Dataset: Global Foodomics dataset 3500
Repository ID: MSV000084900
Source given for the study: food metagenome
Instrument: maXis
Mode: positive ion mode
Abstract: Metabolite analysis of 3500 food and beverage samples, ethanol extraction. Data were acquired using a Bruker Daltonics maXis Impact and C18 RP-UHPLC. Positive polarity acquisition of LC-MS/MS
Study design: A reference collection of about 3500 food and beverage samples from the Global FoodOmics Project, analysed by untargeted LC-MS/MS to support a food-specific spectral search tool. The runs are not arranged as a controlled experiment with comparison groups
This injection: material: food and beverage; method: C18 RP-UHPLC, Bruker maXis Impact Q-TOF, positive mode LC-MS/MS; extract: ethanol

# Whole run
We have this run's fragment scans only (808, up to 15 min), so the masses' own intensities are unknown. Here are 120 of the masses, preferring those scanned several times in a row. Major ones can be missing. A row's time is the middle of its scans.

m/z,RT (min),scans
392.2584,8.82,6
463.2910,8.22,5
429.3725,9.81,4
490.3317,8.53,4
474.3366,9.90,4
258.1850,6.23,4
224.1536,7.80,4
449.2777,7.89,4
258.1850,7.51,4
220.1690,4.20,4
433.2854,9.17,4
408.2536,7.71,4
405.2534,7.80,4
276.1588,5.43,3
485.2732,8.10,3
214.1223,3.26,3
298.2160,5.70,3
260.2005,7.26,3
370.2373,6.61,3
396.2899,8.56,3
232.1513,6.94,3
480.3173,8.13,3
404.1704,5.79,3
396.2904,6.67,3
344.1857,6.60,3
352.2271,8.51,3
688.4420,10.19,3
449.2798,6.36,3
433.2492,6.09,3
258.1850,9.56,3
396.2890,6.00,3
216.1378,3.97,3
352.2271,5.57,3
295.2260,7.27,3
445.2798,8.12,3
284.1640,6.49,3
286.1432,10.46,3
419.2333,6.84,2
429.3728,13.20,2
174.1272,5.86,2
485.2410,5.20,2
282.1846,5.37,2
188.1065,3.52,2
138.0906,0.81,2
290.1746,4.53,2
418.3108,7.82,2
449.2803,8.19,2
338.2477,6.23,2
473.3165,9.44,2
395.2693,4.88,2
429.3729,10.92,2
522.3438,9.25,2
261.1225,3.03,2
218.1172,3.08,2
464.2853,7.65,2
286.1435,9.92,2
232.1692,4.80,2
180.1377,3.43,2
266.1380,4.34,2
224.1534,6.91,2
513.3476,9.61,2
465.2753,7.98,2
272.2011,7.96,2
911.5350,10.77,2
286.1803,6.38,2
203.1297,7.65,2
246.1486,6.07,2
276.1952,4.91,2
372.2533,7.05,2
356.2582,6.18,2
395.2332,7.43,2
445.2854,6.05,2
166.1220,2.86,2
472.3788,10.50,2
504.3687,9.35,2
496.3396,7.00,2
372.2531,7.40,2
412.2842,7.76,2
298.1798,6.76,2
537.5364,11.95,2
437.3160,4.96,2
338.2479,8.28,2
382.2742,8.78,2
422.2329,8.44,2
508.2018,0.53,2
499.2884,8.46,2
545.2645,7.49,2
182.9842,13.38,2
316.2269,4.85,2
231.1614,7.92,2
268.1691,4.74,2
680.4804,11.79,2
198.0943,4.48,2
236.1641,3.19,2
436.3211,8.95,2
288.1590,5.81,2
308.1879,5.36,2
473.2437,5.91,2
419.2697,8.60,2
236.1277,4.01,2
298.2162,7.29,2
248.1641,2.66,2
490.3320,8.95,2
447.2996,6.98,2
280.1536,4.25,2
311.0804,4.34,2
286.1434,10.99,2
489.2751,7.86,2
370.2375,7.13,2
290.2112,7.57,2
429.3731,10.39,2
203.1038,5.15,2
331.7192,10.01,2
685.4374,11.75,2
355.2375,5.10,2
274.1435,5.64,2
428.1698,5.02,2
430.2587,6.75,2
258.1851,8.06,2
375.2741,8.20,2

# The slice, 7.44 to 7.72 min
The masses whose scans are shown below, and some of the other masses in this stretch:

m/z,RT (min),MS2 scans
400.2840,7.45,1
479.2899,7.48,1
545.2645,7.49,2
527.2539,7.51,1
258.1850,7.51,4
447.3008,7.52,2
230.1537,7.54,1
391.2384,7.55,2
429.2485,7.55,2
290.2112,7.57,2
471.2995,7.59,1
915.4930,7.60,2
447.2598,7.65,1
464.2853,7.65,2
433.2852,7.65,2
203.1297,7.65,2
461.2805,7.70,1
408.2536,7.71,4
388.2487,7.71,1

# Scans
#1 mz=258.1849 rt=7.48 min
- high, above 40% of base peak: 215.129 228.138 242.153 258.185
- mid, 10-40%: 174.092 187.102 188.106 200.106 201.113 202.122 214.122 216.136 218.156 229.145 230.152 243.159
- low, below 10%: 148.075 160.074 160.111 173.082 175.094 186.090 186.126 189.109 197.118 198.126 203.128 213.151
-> Composition C17H24NO+; not identified further. Estimated probability 0.99.
Peak formulas, by exact mass:
258.185 C17H24NO+ (precursor)
242.153 C16H20NO+ (loss of CH4)
230.152 C15H20NO+ (loss of C2H4)
228.138 C15H18NO+ (loss of C2H6)
216.136 C14H18NO+ (loss of C3H6)
214.122 C14H16NO+ (loss of C3H8)
200.106 C13H14NO+ (loss of C4H10)
198.126 C14H16N+ (loss of C3H8O)
188.106 C12H14NO+ (loss of C5H10)
186.126 C13H16N+ (loss of C4H8O)
186.090 C12H12NO+ (loss of C5H12)
174.092 C11H12NO+ (loss of C6H12)
160.111 C11H14N+ (loss of C6H10O)
160.074 C10H10NO+ (loss of C7H14)
148.075 C9H10NO+

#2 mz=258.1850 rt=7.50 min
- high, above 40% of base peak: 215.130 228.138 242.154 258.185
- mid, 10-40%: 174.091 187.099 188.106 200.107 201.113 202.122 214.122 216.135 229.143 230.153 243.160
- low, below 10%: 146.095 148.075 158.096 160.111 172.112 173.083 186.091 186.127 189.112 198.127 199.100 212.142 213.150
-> Composition C17H24NO+; not identified further. Estimated probability 0.99.
Peak formulas, by exact mass:
258.185 C17H24NO+ (precursor)
242.154 C16H20NO+ (loss of CH4)
230.153 C15H20NO+ (loss of C2H4)
228.138 C15H18NO+ (loss of C2H6)
214.122 C14H16NO+ (loss of C3H8)
212.142 C15H18N+ (loss of C2H6O)
200.107 C13H14NO+ (loss of C4H10)
198.127 C14H16N+ (loss of C3H8O)
188.106 C12H14NO+ (loss of C5H10)
186.127 C13H16N+ (loss of C4H8O)
186.091 C12H12NO+ (loss of C5H12)
174.091 C11H12NO+ (loss of C6H12)
158.096 C11H12N+

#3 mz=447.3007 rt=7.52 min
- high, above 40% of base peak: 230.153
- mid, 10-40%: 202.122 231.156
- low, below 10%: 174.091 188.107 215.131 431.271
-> Ion C29H39N2O2+, likely [M+H]+ of C29H38N2O2; structure open. Estimated probability 0.76.
Peak formulas, by exact mass:
230.153 C15H20NO+

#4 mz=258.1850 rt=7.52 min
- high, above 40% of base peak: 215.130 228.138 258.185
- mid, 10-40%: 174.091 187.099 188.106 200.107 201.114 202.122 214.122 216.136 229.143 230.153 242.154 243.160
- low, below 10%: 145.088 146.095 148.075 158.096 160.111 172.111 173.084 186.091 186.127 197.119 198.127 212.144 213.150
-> Composition C17H24NO+; not identified further. Estimated probability 0.99.
Peak formulas, by exact mass:
258.185 C17H24NO+ (precursor)
242.154 C16H20NO+ (loss of CH4)
230.153 C15H20NO+ (loss of C2H4)
228.138 C15H18NO+ (loss of C2H6)
216.136 C14H18NO+ (loss of C3H6)
214.122 C14H16NO+ (loss of C3H8)
200.107 C13H14NO+ (loss of C4H10)
198.127 C14H16N+ (loss of C3H8O)
188.106 C12H14NO+ (loss of C5H10)
186.127 C13H16N+ (loss of C4H8O)
186.091 C12H12NO+ (loss of C5H12)
174.091 C11H12NO+ (loss of C6H12)
160.111 C11H14N+ (loss of C6H10O)
158.096 C11H12N+
146.095 C10H12N+

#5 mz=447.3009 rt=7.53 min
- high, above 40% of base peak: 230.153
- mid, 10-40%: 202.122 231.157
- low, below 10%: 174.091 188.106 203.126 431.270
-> Ion C29H39N2O2+, likely [M+H]+ of C29H38N2O2; structure open. Estimated probability 0.75.
Peak formulas, by exact mass:
230.153 C15H20NO+

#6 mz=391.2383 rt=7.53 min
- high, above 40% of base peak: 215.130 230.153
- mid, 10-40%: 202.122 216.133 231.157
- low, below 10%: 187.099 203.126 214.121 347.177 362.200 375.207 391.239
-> Ion formula probably C25H31N2O2+. Estimated probability 0.51.
Peak formulas, by exact mass:
391.239 C25H31N2O2+ (precursor)
230.153 C15H20NO+

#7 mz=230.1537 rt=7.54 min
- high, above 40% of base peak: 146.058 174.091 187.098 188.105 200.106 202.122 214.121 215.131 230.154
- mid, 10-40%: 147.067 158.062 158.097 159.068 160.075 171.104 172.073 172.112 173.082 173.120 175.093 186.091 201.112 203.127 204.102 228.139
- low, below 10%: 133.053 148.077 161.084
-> Composition C15H20NO+; not identified further. Estimated probability 0.99.
Peak formulas, by exact mass:
230.154 C15H20NO+ (precursor)
214.121 C14H16NO+ (loss of CH4)
200.106 C13H14NO+ (loss of C2H6)
188.105 C12H14NO+ (loss of C3H6)
186.091 C12H12NO+ (loss of C3H8)
174.091 C11H12NO+ (loss of C4H8)
172.112 C12H14N+ (loss of C3H6O)
160.075 C10H10NO+ (loss of C5H10)
158.097 C11H12N+ (loss of C4H8O)
146.058 C9H8NO+ (loss of C6H12)

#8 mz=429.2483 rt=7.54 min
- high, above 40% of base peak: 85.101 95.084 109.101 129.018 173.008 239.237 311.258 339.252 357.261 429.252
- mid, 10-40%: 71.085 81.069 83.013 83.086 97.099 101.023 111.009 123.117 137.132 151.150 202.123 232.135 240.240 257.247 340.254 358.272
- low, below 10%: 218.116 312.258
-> Tentative formulas, best first: C22H37O8+ 0.50. If C22H37O8+: peaks explained: 357.261 C20H37O5+, 339.252 C20H35O4+, 311.258 C19H35O3+, 257.247 C16H33O2+, 239.237 C16H31O+, 173.008 C6H5O6+, 137.132 C10H17+, 129.018 C5H5O4+, 123.117 C9H15+, 109.101 C8H13+, 101.023 C4H5O3+, 95.084 C7H11+, 85.101 C6H13+, 83.086 C6H11+, 83.013 C4H3O2+, 81.069 C6H9+, 71.085 C5H11+.

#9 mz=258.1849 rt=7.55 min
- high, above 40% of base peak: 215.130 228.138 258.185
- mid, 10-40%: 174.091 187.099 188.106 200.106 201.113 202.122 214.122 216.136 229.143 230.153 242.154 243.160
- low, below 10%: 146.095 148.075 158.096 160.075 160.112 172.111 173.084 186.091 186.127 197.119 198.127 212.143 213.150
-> Composition C17H24NO+; not identified further. Estimated probability 0.99.
Peak formulas, by exact mass:
258.185 C17H24NO+ (precursor)
242.154 C16H20NO+ (loss of CH4)
230.153 C15H20NO+ (loss of C2H4)
228.138 C15H18NO+ (loss of C2H6)
216.136 C14H18NO+ (loss of C3H6)
214.122 C14H16NO+ (loss of C3H8)
200.106 C13H14NO+ (loss of C4H10)
198.127 C14H16N+ (loss of C3H8O)
188.106 C12H14NO+ (loss of C5H10)
186.127 C13H16N+ (loss of C4H8O)
186.091 C12H12NO+ (loss of C5H12)
174.091 C11H12NO+ (loss of C6H12)
160.112 C11H14N+ (loss of C6H10O)
158.096 C11H12N+
146.095 C10H12N+

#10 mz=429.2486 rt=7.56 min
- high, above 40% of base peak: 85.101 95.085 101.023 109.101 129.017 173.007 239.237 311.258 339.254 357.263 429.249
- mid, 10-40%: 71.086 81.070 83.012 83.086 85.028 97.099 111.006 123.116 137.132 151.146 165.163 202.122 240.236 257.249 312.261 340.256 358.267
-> By mass alone: 137.132 C10H17+, 123.116 C9H15+, 109.101 C8H13+, 95.085 C7H11+, 85.101 C6H13+, 85.028 C4H5O2+, 83.086 C6H11+, 83.012 C4H3O2+, 81.070 C6H9+, 71.086 C5H11+. Tentative formulas, best first: C22H37O8+ 0.44.

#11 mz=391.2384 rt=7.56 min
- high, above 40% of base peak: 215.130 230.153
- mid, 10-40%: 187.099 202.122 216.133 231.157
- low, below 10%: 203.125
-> Ion formula probably C25H31N2O2+. Estimated probability 0.51.
Peak formulas, by exact mass:
230.153 C15H20NO+

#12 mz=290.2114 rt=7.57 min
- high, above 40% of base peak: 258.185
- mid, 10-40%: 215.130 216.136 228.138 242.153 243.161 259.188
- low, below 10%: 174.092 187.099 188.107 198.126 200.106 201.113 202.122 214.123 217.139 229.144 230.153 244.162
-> Ion C18H28NO2+, likely [M+H]+ of C18H27NO2; structure open. Estimated probability 0.95.
Peak formulas, by exact mass:
258.185 C17H24NO+ (loss of CH4O)
242.153 C16H20NO+
230.153 C15H20NO+ (loss of C3H8O)
228.138 C15H18NO+
188.107 C12H14NO+

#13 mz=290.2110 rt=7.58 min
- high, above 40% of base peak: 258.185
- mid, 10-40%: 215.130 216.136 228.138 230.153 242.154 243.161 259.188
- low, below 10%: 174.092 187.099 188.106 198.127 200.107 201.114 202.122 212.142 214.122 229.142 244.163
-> Ion C18H28NO2+, likely [M+H]+ of C18H27NO2; structure open. Estimated probability 0.95.
Peak formulas, by exact mass:
258.185 C17H24NO+ (loss of CH4O)
242.154 C16H20NO+
230.153 C15H20NO+ (loss of C3H8O)
228.138 C15H18NO+
188.106 C12H14NO+

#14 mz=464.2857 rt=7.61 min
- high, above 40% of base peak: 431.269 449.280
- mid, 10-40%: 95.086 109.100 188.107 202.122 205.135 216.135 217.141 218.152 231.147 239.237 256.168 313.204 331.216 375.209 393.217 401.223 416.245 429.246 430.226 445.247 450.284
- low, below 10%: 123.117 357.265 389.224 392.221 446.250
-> Losses from the precursor: H2O + NH3 to 429.246. By mass alone: 123.117 C9H15+, 95.086 C7H11+.

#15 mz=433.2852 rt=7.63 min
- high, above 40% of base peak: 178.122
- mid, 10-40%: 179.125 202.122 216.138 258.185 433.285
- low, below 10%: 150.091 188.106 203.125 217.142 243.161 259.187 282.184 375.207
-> Ion formula probably C28H37N2O2+. Estimated probability 0.51.
Peak formulas, by exact mass:
433.285 C28H37N2O2+ (precursor)
258.185 C17H24NO+
216.138 C14H18NO+
188.106 C12H14NO+
178.122 C11H16NO+
150.091 C9H12NO+

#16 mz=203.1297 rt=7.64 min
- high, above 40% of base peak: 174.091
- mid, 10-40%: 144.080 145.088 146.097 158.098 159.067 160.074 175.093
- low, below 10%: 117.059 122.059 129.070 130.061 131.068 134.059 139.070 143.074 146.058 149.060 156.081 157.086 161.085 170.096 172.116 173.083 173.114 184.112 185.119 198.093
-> By mass alone: 156.081 C11H10N+, 146.097 C10H12N+, 144.080 C10H10N+, 129.070 C10H9+.

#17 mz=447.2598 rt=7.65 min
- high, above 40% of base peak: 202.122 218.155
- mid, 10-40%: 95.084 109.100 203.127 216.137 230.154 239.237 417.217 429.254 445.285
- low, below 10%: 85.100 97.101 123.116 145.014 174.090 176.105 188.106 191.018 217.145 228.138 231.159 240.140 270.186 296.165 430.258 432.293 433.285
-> By mass alone: 123.116 C9H15+, 97.101 C7H13+, 85.100 C6H13+.

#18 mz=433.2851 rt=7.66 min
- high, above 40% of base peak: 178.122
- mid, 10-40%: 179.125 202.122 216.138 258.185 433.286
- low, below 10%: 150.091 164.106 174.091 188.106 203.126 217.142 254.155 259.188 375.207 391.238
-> Ion formula probably C28H37N2O2+. Estimated probability 0.51.
Peak formulas, by exact mass:
433.286 C28H37N2O2+ (precursor)
258.185 C17H24NO+
216.138 C14H18NO+
188.106 C12H14NO+
178.122 C11H16NO+
150.091 C9H12NO+

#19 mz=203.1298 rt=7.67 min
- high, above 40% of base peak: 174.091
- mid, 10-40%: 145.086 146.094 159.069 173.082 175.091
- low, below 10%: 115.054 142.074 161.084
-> Tentative formulas, best first: C11H15N4+ 0.17.

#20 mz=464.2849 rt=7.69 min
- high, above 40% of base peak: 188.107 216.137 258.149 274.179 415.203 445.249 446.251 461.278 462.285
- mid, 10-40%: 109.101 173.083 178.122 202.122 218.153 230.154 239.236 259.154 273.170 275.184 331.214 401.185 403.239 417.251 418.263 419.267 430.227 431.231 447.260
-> Losses from the precursor: NH3 to 447.260. By mass alone: 109.101 C8H13+.

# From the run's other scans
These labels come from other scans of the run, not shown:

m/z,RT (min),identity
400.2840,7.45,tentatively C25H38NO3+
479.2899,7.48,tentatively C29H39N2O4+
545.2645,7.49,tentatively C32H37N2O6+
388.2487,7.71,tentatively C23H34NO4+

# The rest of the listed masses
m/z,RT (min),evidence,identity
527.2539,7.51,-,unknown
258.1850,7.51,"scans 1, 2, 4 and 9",C17H24NO+
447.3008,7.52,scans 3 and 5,probably C29H38N2O2 [M+H]+
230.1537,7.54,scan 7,C15H20NO+
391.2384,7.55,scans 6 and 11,tentatively C25H31N2O2+
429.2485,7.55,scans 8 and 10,unknown
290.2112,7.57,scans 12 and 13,probably C18H27NO2 [M+H]+
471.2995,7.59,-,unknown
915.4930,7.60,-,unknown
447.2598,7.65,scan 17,unknown
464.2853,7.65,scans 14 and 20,unknown
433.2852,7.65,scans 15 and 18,tentatively C28H37N2O2+
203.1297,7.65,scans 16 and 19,unknown
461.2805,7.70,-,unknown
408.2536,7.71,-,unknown